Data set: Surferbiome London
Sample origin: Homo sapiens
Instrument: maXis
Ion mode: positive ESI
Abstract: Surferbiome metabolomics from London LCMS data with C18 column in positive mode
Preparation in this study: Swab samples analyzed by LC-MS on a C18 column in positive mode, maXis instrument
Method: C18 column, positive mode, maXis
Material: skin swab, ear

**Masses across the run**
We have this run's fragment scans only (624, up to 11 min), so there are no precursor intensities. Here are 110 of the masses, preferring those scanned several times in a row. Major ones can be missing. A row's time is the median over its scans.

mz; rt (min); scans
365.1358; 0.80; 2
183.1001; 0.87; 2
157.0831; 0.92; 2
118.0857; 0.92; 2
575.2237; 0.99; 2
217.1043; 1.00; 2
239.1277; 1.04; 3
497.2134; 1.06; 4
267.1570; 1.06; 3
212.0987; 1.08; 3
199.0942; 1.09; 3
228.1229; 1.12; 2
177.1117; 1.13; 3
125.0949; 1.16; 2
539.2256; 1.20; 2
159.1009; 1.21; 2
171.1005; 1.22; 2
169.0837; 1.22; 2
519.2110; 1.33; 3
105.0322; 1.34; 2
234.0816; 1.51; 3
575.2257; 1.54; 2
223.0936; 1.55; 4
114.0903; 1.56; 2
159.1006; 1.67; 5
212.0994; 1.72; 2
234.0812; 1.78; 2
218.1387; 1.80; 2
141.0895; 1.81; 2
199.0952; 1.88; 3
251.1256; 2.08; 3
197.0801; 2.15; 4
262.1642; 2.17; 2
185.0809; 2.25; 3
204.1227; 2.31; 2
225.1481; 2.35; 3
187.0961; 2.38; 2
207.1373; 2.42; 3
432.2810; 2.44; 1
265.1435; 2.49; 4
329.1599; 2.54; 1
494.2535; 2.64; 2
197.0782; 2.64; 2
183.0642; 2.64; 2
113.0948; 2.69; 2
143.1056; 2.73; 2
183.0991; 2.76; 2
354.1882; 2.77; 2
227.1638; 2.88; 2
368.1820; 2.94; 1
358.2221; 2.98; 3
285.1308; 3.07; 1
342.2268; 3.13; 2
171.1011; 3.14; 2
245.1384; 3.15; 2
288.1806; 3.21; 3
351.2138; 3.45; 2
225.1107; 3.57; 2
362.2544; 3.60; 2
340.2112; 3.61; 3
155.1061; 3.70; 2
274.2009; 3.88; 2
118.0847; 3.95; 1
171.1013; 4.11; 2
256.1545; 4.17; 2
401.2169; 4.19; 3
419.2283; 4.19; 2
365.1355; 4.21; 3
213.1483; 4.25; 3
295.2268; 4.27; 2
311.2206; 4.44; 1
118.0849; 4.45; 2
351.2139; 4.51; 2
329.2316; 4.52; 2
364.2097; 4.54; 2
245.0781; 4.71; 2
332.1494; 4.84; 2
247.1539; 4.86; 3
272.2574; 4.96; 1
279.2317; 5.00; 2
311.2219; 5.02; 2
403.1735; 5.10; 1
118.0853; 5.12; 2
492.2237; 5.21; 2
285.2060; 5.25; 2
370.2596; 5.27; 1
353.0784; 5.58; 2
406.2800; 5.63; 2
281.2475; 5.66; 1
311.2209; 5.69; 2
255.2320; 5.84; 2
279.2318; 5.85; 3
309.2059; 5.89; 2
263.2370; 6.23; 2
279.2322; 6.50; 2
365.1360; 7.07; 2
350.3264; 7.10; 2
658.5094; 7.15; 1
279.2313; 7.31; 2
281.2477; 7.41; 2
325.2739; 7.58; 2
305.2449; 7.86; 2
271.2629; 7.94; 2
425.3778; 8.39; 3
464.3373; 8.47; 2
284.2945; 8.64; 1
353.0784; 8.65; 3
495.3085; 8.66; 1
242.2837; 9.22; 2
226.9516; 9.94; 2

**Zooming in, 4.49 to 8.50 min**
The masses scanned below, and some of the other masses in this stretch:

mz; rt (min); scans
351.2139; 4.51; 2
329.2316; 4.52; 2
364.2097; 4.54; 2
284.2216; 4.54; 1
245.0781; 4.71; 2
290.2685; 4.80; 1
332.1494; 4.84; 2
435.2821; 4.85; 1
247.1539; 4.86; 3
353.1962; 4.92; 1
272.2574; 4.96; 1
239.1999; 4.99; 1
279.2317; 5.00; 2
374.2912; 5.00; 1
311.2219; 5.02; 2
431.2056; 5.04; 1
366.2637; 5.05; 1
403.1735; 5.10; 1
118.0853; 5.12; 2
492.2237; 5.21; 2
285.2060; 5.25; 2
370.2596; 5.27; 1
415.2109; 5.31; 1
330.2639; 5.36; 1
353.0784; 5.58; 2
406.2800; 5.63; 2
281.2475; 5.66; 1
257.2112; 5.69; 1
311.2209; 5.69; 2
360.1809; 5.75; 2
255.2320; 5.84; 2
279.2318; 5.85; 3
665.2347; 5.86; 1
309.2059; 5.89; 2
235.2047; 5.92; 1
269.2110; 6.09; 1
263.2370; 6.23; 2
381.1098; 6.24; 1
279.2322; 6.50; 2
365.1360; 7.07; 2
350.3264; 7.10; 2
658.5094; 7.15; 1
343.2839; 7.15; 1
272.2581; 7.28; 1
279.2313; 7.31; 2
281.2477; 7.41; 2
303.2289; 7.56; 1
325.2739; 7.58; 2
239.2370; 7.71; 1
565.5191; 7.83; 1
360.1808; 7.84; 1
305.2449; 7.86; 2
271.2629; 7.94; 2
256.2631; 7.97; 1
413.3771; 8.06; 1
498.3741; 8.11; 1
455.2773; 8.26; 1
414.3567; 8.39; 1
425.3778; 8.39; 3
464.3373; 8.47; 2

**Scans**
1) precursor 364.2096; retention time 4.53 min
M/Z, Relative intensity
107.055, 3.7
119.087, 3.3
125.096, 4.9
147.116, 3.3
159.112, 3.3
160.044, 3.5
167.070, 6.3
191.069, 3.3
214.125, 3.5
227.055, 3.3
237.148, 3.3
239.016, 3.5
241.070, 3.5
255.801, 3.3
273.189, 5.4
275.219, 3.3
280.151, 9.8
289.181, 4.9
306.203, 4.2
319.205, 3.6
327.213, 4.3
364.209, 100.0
Ion formula probably C18H31NNaO5+. This ion alone may not settle the call.

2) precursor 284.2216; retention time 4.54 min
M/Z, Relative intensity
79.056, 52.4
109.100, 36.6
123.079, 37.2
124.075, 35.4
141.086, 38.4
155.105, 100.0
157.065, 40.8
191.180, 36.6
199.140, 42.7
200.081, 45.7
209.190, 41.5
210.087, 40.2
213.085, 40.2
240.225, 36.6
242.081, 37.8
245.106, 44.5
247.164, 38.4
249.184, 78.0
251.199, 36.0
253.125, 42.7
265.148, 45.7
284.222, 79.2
Ion formula probably C16H30NO3+. Some main peaks are unassigned, so the spectrum may be mixed.

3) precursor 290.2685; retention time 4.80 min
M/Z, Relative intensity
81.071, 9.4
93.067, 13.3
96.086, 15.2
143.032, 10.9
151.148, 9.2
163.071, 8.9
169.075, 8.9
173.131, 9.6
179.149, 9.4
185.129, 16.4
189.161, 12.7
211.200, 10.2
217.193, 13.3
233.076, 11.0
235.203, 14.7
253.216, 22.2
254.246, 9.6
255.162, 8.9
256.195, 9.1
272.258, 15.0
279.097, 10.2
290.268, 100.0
Ion formula probably C16H36NO3+. This scan alone may not settle the call. Some main peaks are unassigned, so the spectrum may be mixed.

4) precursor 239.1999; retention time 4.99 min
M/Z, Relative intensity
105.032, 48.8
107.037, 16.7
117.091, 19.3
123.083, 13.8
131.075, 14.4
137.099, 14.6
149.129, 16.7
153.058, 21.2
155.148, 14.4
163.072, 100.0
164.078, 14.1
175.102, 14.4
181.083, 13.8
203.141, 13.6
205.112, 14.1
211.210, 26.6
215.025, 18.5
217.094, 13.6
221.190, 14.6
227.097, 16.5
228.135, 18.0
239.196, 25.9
Small ions: 117.091 C6H13O2+.

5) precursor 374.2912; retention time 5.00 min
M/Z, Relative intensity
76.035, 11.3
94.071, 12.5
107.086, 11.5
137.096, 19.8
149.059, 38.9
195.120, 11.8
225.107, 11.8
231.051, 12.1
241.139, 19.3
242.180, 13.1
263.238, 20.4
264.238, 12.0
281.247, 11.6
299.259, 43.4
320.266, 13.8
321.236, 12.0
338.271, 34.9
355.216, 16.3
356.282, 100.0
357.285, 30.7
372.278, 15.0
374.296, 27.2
Ion formula probably C20H40NO5+. This scan alone may not settle the call.

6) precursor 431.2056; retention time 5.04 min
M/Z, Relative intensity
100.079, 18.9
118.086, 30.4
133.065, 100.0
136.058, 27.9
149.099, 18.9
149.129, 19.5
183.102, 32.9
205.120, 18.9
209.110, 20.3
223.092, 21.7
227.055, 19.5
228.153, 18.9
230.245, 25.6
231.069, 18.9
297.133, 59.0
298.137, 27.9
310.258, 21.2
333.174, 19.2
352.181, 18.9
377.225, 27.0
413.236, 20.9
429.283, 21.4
Small ions: 118.086 C5H12NO2+.

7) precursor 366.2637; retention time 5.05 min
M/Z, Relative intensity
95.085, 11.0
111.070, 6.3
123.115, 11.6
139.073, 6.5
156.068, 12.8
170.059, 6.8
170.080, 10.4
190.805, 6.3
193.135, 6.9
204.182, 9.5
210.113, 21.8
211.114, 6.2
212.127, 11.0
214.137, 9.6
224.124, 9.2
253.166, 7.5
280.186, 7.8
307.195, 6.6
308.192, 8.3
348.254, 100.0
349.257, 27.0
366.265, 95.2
Small ions: 95.085 C7H11+.

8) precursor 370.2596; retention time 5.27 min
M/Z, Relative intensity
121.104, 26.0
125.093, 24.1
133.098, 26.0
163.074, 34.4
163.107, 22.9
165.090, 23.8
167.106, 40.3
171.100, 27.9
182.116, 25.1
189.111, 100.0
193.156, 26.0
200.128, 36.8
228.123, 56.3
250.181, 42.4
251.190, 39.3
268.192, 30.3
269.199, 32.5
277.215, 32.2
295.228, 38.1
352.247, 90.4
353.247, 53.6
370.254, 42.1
Ion formula probably C20H36NO5+.

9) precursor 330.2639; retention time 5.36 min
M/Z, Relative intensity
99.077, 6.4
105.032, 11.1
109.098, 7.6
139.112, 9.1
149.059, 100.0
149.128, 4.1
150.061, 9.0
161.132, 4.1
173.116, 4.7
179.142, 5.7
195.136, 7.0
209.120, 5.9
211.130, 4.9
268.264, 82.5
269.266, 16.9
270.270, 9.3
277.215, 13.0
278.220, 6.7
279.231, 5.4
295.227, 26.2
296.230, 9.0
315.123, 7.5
The ion is C18H36NO4+.
Fragment ions: 139.112: C9H15O+ | 149.059: C9H9O2+ | 161.132: C12H17+ | 173.116: C9H17O3+ | 179.142: C12H19O+ | 268.264: C17H34NO+ | 277.215: C18H29O2+ | 295.227: C18H31O3+

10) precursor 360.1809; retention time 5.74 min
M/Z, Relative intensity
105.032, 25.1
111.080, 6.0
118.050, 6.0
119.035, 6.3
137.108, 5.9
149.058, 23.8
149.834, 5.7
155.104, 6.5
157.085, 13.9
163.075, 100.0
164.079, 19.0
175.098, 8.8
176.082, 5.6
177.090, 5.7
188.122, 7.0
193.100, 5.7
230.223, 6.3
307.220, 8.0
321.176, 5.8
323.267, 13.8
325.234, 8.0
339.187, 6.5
The ion is C20H26NO5+.
Fragment ions: 111.080: C7H11O+ | 118.050: C4H8NO3+ | 149.058: C9H9O2+ | 157.085: C8H13O3+ | 163.075: C10H11O2+ | 177.090: C11H13O2+ | 193.100: C15H13+

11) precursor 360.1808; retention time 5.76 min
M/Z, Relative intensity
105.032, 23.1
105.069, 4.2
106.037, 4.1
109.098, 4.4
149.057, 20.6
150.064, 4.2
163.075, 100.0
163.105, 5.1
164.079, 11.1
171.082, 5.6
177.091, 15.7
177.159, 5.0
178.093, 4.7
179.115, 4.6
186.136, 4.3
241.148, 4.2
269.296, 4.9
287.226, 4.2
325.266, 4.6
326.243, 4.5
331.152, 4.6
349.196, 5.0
The ion is C20H26NO5+.
Fragment ions: 105.032: C7H5O+ | 105.069: C8H9+ | 163.075: C10H11O2+ | 177.091: C11H13O2+ | 331.152: C19H23O5+

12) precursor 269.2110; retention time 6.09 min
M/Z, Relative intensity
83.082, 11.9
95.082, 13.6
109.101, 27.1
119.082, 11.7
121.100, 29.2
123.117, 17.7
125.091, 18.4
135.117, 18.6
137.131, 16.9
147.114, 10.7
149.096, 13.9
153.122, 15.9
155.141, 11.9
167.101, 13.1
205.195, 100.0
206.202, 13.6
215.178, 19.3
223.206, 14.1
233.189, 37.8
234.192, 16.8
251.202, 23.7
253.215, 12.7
The ion is C16H29O3+.
Fragment ions: 109.101: C8H13+ | 121.100: C9H13+ | 123.117: C9H15+ | 135.117: C10H15+ | 205.195: C15H25+ | 215.178: C16H23+ | 233.189: C16H25O+

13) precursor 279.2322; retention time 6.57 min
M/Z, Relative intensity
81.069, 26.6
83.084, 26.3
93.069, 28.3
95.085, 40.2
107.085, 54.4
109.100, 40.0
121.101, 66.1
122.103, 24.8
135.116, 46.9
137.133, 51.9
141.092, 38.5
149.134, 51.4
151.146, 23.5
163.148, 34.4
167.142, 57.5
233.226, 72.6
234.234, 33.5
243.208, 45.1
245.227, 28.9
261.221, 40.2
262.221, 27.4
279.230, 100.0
The ion is C18H31O2+.
Fragment ions: 81.069: C6H9+ | 93.069: C7H9+ | 95.085: C7H11+ | 107.085: C8H11+ | 109.100: C8H13+ | 121.101: C9H13+ | 135.116: C10H15+ | 137.133: C10H17+ | 163.148: C12H19+ | 167.142: C11H19O+ | 233.226: C17H29+ | 261.221: C18H29O+ | 279.230: C18H31O2+ (precursor)

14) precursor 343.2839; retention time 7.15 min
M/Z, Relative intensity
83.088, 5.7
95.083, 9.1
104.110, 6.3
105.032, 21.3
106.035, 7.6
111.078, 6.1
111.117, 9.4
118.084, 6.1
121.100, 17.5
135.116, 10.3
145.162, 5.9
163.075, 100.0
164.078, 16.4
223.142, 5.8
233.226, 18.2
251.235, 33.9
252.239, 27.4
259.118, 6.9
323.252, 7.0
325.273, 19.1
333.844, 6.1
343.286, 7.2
Formula candidates: C20H39O4+, score 0.87. Top candidate: [M+H]+ of C20H38O4. Assuming C20H39O4+: assigned ions: 325.273 C20H37O3+, 251.235 C17H31O+, 233.226 C17H29+, 135.116 C10H15+, 121.100 C9H13+, 111.117 C8H15+.

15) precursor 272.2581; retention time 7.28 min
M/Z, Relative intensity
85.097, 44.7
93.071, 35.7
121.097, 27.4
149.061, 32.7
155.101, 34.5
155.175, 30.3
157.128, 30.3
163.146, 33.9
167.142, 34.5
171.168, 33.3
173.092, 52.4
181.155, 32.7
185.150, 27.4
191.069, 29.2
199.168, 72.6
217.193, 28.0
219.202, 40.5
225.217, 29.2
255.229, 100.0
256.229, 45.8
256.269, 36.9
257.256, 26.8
Ion formula probably C16H34NO2+. Some main peaks are unassigned, so the spectrum may be mixed.

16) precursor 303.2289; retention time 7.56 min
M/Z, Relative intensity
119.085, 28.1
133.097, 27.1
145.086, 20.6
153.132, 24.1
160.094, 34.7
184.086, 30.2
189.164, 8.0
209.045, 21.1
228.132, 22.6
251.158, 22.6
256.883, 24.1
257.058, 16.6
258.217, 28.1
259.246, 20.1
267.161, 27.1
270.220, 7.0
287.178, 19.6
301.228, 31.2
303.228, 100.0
The ion is C18H32NaO2+. This ion alone may not settle the call. Some main peaks are unassigned, so the spectrum may be mixed.

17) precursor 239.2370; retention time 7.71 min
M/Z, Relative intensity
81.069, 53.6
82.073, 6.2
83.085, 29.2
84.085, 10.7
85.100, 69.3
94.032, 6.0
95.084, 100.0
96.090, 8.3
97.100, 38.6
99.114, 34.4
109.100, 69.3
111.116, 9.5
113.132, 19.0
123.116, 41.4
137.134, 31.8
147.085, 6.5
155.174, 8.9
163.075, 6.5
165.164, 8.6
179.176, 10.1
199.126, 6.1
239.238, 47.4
The ion is C16H31O+.
Fragment ions: 81.069: C6H9+ | 83.085: C6H11+ | 85.100: C6H13+ | 95.084: C7H11+ | 97.100: C7H13+ | 109.100: C8H13+ | 111.116: C8H15+ | 113.132: C8H17+ | 123.116: C9H15+ | 165.164: C12H21+ | 239.238: C16H31O+ (precursor)

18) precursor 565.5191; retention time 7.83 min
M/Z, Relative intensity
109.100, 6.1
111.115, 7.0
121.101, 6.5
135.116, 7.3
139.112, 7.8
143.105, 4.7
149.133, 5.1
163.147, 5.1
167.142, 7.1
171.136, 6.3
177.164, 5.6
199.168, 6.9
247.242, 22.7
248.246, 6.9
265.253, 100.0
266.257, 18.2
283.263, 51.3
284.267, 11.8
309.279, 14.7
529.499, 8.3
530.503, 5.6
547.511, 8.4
The ion is C36H69O4+.
Fragment ions: 109.100: C8H13+ | 121.101: C9H13+ | 135.116: C10H15+ | 139.112: C9H15O+ | 143.105: C8H15O2+ | 149.133: C11H17+ | 163.147: C12H19+ | 167.142: C11H19O+ | 171.136: C10H19O2+ | 177.164: C13H21+ | 199.168: C12H23O2+ | 247.242: C18H31+ | 265.253: C18H33O+ | 283.263: C18H35O2+ | 309.279: C20H37O2+

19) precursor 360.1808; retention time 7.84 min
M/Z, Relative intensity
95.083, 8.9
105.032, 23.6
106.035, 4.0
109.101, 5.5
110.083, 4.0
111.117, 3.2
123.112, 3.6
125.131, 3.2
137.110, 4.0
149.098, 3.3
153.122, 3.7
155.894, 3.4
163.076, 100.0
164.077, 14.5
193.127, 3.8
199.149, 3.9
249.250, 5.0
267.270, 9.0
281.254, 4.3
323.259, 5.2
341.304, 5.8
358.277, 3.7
The ion is C20H26NO5+.
Fragment ions: 109.101: C8H13+ | 163.076: C10H11O2+

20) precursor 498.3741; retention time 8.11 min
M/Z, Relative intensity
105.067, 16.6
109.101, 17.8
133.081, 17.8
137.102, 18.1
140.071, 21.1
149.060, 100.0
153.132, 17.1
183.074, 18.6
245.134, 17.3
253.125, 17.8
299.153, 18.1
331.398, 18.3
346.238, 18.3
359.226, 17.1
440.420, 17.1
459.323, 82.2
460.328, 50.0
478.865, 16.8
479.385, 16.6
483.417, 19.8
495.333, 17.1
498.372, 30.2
Small ions: 140.071 C7H10NO2+, 109.101 C8H13+.

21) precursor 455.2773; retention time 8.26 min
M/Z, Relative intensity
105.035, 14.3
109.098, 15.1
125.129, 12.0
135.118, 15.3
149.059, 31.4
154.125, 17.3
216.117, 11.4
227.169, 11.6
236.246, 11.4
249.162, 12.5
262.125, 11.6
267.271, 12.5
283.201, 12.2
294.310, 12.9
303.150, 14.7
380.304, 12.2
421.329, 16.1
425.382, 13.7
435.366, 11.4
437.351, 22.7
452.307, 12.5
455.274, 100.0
Ion formula probably C26H40NaO5+. This ion alone may not settle the call.

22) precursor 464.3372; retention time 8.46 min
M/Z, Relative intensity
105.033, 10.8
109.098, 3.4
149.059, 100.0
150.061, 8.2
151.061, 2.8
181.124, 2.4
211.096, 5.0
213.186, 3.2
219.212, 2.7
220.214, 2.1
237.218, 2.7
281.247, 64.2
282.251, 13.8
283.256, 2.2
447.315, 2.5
Ion C27H46NO5+, likely [M+NH4]+ of C27H42O5; structure open. Likely class: Benzene and substituted derivatives.
Ranked candidates for C27H42O5 [M+NH4]+: CCCCCCC=CCCCCCCCC(=O)OCCOCCOC(=O)c1ccccc1 (in silico), p=0.22 | something else, p=0.78
Fragment ions: 105.033: C7H5O+ | 149.059: C9H9O2+ | 211.096: C11H15O4+ | 281.247: C18H33O2+

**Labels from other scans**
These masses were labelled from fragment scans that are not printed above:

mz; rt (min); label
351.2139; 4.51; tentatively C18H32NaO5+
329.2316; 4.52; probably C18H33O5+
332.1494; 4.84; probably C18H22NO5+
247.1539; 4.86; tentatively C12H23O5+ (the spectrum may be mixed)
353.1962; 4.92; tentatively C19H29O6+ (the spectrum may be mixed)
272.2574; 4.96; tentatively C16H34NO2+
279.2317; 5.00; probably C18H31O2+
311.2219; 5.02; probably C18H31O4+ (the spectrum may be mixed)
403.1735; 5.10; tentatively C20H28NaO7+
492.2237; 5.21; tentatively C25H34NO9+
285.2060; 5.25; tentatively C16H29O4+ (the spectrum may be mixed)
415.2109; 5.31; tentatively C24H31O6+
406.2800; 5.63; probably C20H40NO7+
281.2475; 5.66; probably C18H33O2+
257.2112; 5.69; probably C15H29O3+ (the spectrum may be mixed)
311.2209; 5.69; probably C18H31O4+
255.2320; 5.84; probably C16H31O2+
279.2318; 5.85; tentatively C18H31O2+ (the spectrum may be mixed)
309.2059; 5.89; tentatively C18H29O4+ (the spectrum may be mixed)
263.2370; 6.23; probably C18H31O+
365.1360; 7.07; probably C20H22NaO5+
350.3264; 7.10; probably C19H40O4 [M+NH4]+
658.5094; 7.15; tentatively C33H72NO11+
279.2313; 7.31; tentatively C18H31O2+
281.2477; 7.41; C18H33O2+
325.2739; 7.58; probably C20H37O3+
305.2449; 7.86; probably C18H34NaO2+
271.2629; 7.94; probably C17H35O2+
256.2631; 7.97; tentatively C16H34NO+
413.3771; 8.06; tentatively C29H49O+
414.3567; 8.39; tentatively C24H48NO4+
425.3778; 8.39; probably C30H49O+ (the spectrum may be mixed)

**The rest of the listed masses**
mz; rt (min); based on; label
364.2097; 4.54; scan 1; tentatively C18H31NNaO5+
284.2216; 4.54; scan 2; tentatively C16H30NO3+ (the spectrum may be mixed)
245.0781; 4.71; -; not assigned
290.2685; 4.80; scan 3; tentatively C16H36NO3+ (the spectrum may be mixed)
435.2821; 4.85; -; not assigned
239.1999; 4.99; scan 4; not assigned
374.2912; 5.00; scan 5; tentatively C20H40NO5+
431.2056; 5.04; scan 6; not assigned
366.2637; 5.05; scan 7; not assigned
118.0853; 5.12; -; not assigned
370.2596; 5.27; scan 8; tentatively C20H36NO5+
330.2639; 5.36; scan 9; C18H36NO4+
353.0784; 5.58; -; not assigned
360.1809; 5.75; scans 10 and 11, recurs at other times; C20H26NO5+ (perhaps background, or a peak's tail)
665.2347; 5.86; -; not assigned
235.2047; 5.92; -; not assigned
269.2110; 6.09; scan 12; C16H29O3+
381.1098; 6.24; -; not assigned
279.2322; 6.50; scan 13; C18H31O2+
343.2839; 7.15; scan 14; not assigned
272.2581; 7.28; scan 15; tentatively C16H34NO2+ (the spectrum may be mixed)
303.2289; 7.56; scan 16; probably C18H32NaO2+ (the spectrum may be mixed)
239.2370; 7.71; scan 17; C16H31O+
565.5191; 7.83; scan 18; C36H69O4+
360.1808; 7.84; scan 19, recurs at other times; C20H26NO5+ (perhaps background, or a peak's tail)
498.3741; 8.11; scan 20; not assigned
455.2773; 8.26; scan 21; tentatively C26H40NaO5+
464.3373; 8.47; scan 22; probably C27H42O5 [M+NH4]+